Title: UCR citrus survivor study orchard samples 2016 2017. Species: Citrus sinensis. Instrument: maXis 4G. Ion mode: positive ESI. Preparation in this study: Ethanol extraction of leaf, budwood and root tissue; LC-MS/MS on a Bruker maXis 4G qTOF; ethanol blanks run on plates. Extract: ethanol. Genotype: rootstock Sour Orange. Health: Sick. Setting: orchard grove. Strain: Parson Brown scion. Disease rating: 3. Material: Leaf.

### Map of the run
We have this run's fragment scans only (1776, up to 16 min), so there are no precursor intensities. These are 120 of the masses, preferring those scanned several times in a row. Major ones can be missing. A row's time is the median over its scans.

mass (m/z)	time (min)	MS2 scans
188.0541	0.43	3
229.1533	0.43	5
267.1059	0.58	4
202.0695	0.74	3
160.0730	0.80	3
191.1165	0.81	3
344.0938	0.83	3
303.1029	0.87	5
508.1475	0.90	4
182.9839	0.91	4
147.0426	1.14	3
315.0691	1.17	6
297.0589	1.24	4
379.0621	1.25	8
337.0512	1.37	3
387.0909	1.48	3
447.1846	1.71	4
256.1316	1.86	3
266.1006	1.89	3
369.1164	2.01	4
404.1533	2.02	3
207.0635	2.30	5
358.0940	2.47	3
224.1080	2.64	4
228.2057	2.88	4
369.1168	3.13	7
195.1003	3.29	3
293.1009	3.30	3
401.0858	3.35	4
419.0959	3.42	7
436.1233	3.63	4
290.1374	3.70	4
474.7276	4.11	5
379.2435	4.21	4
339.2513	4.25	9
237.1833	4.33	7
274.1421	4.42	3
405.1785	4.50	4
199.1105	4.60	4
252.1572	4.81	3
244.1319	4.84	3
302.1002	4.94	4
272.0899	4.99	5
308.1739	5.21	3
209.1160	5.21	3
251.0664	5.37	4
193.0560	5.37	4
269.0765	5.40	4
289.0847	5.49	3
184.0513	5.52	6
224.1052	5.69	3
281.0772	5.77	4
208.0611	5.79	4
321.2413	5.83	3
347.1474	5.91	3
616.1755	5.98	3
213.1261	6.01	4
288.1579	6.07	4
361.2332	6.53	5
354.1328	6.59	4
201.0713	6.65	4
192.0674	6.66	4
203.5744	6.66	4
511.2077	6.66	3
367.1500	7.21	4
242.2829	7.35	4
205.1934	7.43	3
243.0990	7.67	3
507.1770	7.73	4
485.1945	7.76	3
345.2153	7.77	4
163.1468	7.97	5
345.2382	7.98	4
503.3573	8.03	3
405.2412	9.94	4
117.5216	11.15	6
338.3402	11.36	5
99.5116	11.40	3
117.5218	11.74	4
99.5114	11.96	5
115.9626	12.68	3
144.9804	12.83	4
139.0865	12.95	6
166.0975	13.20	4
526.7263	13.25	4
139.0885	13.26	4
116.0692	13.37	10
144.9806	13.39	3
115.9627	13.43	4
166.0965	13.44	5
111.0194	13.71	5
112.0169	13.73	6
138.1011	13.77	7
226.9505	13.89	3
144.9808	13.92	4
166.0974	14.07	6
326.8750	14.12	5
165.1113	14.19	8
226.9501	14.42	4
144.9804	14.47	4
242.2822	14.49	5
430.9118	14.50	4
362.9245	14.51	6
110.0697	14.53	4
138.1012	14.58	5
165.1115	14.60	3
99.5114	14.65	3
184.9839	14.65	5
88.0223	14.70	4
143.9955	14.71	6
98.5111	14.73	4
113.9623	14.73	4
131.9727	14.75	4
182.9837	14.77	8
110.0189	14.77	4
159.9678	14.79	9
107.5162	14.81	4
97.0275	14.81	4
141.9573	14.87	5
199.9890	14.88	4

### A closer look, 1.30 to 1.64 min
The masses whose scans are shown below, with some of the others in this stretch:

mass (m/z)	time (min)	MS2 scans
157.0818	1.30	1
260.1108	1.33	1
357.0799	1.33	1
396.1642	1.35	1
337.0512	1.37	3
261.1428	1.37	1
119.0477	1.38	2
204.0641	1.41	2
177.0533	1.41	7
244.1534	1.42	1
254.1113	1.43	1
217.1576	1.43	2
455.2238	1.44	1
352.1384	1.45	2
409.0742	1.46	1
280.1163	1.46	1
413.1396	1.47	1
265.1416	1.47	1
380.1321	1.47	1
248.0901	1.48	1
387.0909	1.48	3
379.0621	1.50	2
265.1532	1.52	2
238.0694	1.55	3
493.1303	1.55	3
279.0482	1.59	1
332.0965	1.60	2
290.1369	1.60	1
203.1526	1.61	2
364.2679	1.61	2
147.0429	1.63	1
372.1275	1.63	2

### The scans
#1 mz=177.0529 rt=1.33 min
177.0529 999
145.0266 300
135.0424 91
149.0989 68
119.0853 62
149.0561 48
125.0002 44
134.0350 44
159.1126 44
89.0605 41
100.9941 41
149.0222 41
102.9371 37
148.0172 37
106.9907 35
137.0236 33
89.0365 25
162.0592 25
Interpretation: Ion C10H9O3+, likely [M+H]+ of C10H8O3; structure open.

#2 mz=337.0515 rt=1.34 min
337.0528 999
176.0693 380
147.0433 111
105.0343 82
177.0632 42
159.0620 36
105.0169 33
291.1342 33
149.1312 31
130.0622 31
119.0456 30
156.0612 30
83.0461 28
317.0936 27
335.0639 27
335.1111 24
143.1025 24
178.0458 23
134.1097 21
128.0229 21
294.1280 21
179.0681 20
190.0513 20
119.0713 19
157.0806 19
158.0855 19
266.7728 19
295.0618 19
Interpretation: Small ions: 105.0169 C3H5O4+.

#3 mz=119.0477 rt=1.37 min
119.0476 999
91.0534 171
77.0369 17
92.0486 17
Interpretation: Best ion formula, uncertain: C8H7O+. Estimated probability 0.62.
Fragment ions:
  77.0369 C6H5+ (loss of C2H2O)
  91.0534 C7H7+ (loss of CO)
  119.0476 C8H7O+ precursor

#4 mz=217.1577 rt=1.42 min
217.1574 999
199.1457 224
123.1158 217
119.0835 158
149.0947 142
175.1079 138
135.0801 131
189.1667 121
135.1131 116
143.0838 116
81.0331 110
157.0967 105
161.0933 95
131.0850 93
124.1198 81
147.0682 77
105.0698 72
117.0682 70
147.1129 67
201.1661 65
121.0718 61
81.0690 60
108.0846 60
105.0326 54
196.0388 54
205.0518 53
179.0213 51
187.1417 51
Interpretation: Ion formula C15H21O+; adduct and structure open.

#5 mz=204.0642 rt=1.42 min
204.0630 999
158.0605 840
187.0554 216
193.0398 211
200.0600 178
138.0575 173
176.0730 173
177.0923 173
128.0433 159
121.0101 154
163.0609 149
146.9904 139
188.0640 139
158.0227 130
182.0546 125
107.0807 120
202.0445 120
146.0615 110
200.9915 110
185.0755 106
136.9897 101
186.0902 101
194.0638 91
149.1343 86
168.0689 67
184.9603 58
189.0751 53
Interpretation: Ion C11H10NO3+, likely [M+H]+ of C11H9NO3; structure open.

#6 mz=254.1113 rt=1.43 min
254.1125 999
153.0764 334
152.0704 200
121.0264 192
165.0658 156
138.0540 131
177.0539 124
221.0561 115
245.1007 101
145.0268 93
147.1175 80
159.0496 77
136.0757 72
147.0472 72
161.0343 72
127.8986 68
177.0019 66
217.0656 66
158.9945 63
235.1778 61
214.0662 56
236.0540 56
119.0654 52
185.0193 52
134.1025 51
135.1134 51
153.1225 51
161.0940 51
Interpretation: Small ions: 138.0540 C7H8NO2+.

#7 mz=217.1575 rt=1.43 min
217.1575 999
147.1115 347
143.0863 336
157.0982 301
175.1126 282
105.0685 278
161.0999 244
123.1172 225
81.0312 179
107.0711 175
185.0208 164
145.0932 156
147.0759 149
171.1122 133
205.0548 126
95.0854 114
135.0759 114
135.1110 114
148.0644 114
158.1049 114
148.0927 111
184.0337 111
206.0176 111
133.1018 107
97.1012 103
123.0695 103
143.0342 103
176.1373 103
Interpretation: Best ion formula, uncertain: C15H21O+. Much of the strong signal is not assigned to this ion.

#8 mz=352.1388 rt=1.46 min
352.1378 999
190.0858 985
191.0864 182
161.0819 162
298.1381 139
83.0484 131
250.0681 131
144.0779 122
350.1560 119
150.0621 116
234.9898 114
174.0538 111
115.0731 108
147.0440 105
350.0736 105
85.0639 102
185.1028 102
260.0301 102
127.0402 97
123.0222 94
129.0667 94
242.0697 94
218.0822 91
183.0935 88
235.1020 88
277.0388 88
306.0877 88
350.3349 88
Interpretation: Ion formula C17H22NO7+; adduct and structure open. This scan alone may not settle the call.

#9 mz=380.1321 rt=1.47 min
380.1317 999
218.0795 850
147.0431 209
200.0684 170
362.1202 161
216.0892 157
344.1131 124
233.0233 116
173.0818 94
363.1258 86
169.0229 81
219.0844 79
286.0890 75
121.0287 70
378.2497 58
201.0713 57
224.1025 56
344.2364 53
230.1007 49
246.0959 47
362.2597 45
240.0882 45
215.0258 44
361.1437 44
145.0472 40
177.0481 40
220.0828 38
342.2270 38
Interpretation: Neutral losses: H2O to 362.1202, C6H10O5 to 218.0795, C6H12O6 to 200.0684.

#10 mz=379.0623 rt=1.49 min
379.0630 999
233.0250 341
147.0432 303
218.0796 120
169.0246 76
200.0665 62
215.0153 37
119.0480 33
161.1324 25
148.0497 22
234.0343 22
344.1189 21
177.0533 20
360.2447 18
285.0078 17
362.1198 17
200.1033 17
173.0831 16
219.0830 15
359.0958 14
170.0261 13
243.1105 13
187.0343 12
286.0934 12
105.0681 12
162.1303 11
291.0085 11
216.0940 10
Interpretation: Candidate ion formulas, none certain: C11H16N4O9P+, score 0.13.

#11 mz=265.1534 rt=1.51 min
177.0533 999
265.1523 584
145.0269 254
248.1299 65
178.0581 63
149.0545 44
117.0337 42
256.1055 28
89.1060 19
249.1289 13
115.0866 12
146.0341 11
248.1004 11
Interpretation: C14H20N2O3, seen as [M+H]+; assigned to Feruloylputrescine, COc1cc(C=CC(=O)NCCCCN)ccc1O. Estimated probability 0.99. Likely class: Cinnamic acids and derivatives.
Structure candidates for C14H20N2O3 [M+H]+, most likely first:
  Feruloylputrescine, COc1cc(C=CC(=O)NCCCCN)ccc1O: 0.99
  none of these: 0.01
Fragment ions:
  145.0269 C9H5O2+
  177.0533 C10H9O3+ feruloyl acylium
  265.1523 C14H21N2O3+ precursor

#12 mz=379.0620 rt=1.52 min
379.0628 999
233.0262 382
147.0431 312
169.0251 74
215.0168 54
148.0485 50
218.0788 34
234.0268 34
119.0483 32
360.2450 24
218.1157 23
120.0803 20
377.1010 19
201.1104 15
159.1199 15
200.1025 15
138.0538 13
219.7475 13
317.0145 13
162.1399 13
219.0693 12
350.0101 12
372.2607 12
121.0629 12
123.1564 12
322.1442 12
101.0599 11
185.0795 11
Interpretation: Candidate ion formulas, none certain: C11H16N4O9P+, score 0.18. Small ions: 120.0803 C8H10N+.

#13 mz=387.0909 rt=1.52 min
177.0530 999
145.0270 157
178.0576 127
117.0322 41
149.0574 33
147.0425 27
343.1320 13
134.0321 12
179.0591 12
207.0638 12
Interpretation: Tentatively O-Feruloylgalactaric acid, COc1cc(C=CC(=O)OC(C(=O)O)C(O)C(O)C(O)C(=O)O)ccc1O (C16H18O11, [M+H]+). Estimated probability 0.50.
Structure candidates for C16H18O11 [M+H]+, most likely first:
  O-Feruloylgalactaric acid, COc1cc(C=CC(=O)OC(C(=O)O)C(O)C(O)C(O)C(=O)O)ccc1O: 0.50
  none of these: 0.50
Fragment ions:
  117.0322 C8H5O+
  145.0270 C9H5O2+
  177.0530 C10H9O3+

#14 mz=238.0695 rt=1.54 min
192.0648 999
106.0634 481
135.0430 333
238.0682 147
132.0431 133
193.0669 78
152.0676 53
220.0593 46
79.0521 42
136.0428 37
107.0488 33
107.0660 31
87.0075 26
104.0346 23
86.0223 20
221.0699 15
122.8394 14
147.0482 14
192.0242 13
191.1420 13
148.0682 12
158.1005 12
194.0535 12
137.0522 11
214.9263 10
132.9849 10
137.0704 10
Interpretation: Likely 3-[[carboxy(phenyl)methyl]amino]-3-oxopropanoic acid, O=C(O)CC(=O)NC(C(=O)O)c1ccccc1 (C11H11NO5, [M+H]+). Estimated probability 0.72. Likely class: Carboxylic acids and derivatives.
Structure candidates for C11H11NO5 [M+H]+, most likely first:
  3-[[carboxy(phenyl)methyl]amino]-3-oxopropanoic acid, O=C(O)CC(=O)NC(C(=O)O)c1ccccc1: 0.72
  none of these: 0.28
Fragment ions:
  106.0634 C7H8N+ (loss of C4H4O5)
  132.0431 C8H6NO+ (loss of C3H6O4)
  135.0430 C8H7O2+ (*C(C(=O)O)c1ccccc1)
  192.0648 C10H10NO3+ (loss of CH2O2)
  220.0593 C11H10NO4+ (loss of H2O)
  238.0682 C11H12NO5+ precursor

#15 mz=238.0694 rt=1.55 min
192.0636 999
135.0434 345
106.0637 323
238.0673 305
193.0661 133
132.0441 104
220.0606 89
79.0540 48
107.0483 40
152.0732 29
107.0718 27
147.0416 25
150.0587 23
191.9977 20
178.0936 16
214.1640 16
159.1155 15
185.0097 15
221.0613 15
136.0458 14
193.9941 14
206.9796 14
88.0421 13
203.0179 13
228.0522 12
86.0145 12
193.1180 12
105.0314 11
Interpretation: Likely 3-[[carboxy(phenyl)methyl]amino]-3-oxopropanoic acid, O=C(O)CC(=O)NC(C(=O)O)c1ccccc1 (C11H11NO5, [M+H]+). Estimated probability 0.72. Likely class: Carboxylic acids and derivatives.
Structure candidates for C11H11NO5 [M+H]+, most likely first:
  3-[[carboxy(phenyl)methyl]amino]-3-oxopropanoic acid, O=C(O)CC(=O)NC(C(=O)O)c1ccccc1: 0.72
  none of these: 0.28
Fragment ions:
  79.0540 C6H7+ (*c1ccccc1)
  106.0637 C7H8N+ (loss of C4H4O5)
  135.0434 C8H7O2+ (*C(C(=O)O)c1ccccc1)
  192.0636 C10H10NO3+ (loss of CH2O2)
  238.0673 C11H12NO5+ precursor

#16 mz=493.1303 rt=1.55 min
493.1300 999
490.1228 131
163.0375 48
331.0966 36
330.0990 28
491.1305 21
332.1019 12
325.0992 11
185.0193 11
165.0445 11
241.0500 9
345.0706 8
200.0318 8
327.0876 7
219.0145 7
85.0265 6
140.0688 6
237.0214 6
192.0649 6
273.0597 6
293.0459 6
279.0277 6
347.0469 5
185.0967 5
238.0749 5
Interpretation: Ion formula C21H26NaO12+; adduct and structure open.

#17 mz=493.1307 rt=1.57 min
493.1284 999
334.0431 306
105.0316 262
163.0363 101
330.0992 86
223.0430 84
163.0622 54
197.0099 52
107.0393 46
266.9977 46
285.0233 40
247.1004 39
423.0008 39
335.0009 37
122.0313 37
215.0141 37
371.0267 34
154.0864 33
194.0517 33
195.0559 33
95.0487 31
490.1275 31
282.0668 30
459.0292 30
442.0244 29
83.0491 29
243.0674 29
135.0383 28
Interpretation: Ion formula C21H26NaO12+; adduct and structure open. This scan alone may not settle the call.

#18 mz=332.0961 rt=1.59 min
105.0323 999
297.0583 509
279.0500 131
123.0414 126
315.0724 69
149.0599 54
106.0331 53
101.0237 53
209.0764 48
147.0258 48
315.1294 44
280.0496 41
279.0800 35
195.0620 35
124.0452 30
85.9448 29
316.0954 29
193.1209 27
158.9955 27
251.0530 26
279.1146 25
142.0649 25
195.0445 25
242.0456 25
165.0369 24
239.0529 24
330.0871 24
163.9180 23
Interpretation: Ion C13H18NO9+, likely [M+NH4]+ of C13H14O9; structure open. This scan alone may not settle the call. Estimated probability 0.84.
Structure candidates for C13H14O9 [M+NH4]+, most likely first:
  2-benzoyloxy-3,4,5-trihydroxyhexanedioic acid, O=C(OC(C(=O)O)C(O)C(O)C(O)C(=O)O)c1ccccc1: 0.40
  O=C(OC(C(O)C(=O)O)C(O)C(O)C(=O)O)c1ccccc1 (in silico): 0.03
  none of these: 0.57
Fragment ions:
  105.0323 C7H5O+
  297.0583 C13H13O8+ (loss of H2O + NH3)

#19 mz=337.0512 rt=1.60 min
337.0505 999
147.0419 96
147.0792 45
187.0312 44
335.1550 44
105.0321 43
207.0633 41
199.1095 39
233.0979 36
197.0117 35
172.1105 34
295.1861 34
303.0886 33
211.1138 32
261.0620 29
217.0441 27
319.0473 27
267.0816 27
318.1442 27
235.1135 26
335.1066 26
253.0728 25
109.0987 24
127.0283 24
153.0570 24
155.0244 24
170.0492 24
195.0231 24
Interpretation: Best ion formula, uncertain: C13H14NaO9+. Another ion of the same compound would help confirm this.

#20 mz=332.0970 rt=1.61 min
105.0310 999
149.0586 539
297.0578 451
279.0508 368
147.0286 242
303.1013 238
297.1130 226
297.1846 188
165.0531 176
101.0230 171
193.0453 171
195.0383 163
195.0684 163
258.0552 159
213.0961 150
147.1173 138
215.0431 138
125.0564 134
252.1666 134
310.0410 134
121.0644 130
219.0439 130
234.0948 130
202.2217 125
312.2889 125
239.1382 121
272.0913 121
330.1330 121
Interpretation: Best ion formula, uncertain: C13H18NO9+. This scan alone may not settle the call.

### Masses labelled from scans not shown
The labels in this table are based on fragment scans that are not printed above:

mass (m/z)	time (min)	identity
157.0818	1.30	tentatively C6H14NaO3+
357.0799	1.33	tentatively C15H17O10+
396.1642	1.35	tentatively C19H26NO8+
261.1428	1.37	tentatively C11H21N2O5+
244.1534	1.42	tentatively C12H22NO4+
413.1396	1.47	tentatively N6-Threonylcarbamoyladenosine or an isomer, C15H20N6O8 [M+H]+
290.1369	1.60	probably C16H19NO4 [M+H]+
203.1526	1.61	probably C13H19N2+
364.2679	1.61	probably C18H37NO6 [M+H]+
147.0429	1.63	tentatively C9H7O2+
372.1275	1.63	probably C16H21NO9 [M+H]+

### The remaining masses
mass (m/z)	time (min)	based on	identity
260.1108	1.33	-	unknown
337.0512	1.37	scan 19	tentatively C13H14NaO9+
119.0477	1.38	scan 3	tentatively C8H7O+
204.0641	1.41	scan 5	probably C11H9NO3 [M+H]+
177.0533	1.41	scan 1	probably C10H8O3 [M+H]+
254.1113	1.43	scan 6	unknown
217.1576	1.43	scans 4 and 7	probably C15H21O+
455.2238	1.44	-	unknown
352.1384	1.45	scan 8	probably C17H22NO7+
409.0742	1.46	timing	probably [M+Na]+ of the molecule that gives 387.0909 (tentatively O-Feruloylgalactaric acid)
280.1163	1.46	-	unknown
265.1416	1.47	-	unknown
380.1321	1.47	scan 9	unknown
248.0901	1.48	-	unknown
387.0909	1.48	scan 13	tentatively O-Feruloylgalactaric acid, C16H18O11 [M+H]+
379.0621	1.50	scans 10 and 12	unknown
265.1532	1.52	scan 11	Feruloylputrescine, C14H20N2O3 [M+H]+
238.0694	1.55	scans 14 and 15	likely 3-[[carboxy(phenyl)methyl]amino]-3-oxopropanoic acid, C11H11NO5 [M+H]+
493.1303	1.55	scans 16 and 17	probably C21H26NaO12+
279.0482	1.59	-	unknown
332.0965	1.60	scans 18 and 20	probably C13H14O9 [M+NH4]+

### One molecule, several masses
- At 1.48 min, 2 masses probably come from one molecule, tentatively O-Feruloylgalactaric acid (C16H18O11): 387.0909 [M+H]+ and 409.0742 [M+Na]+.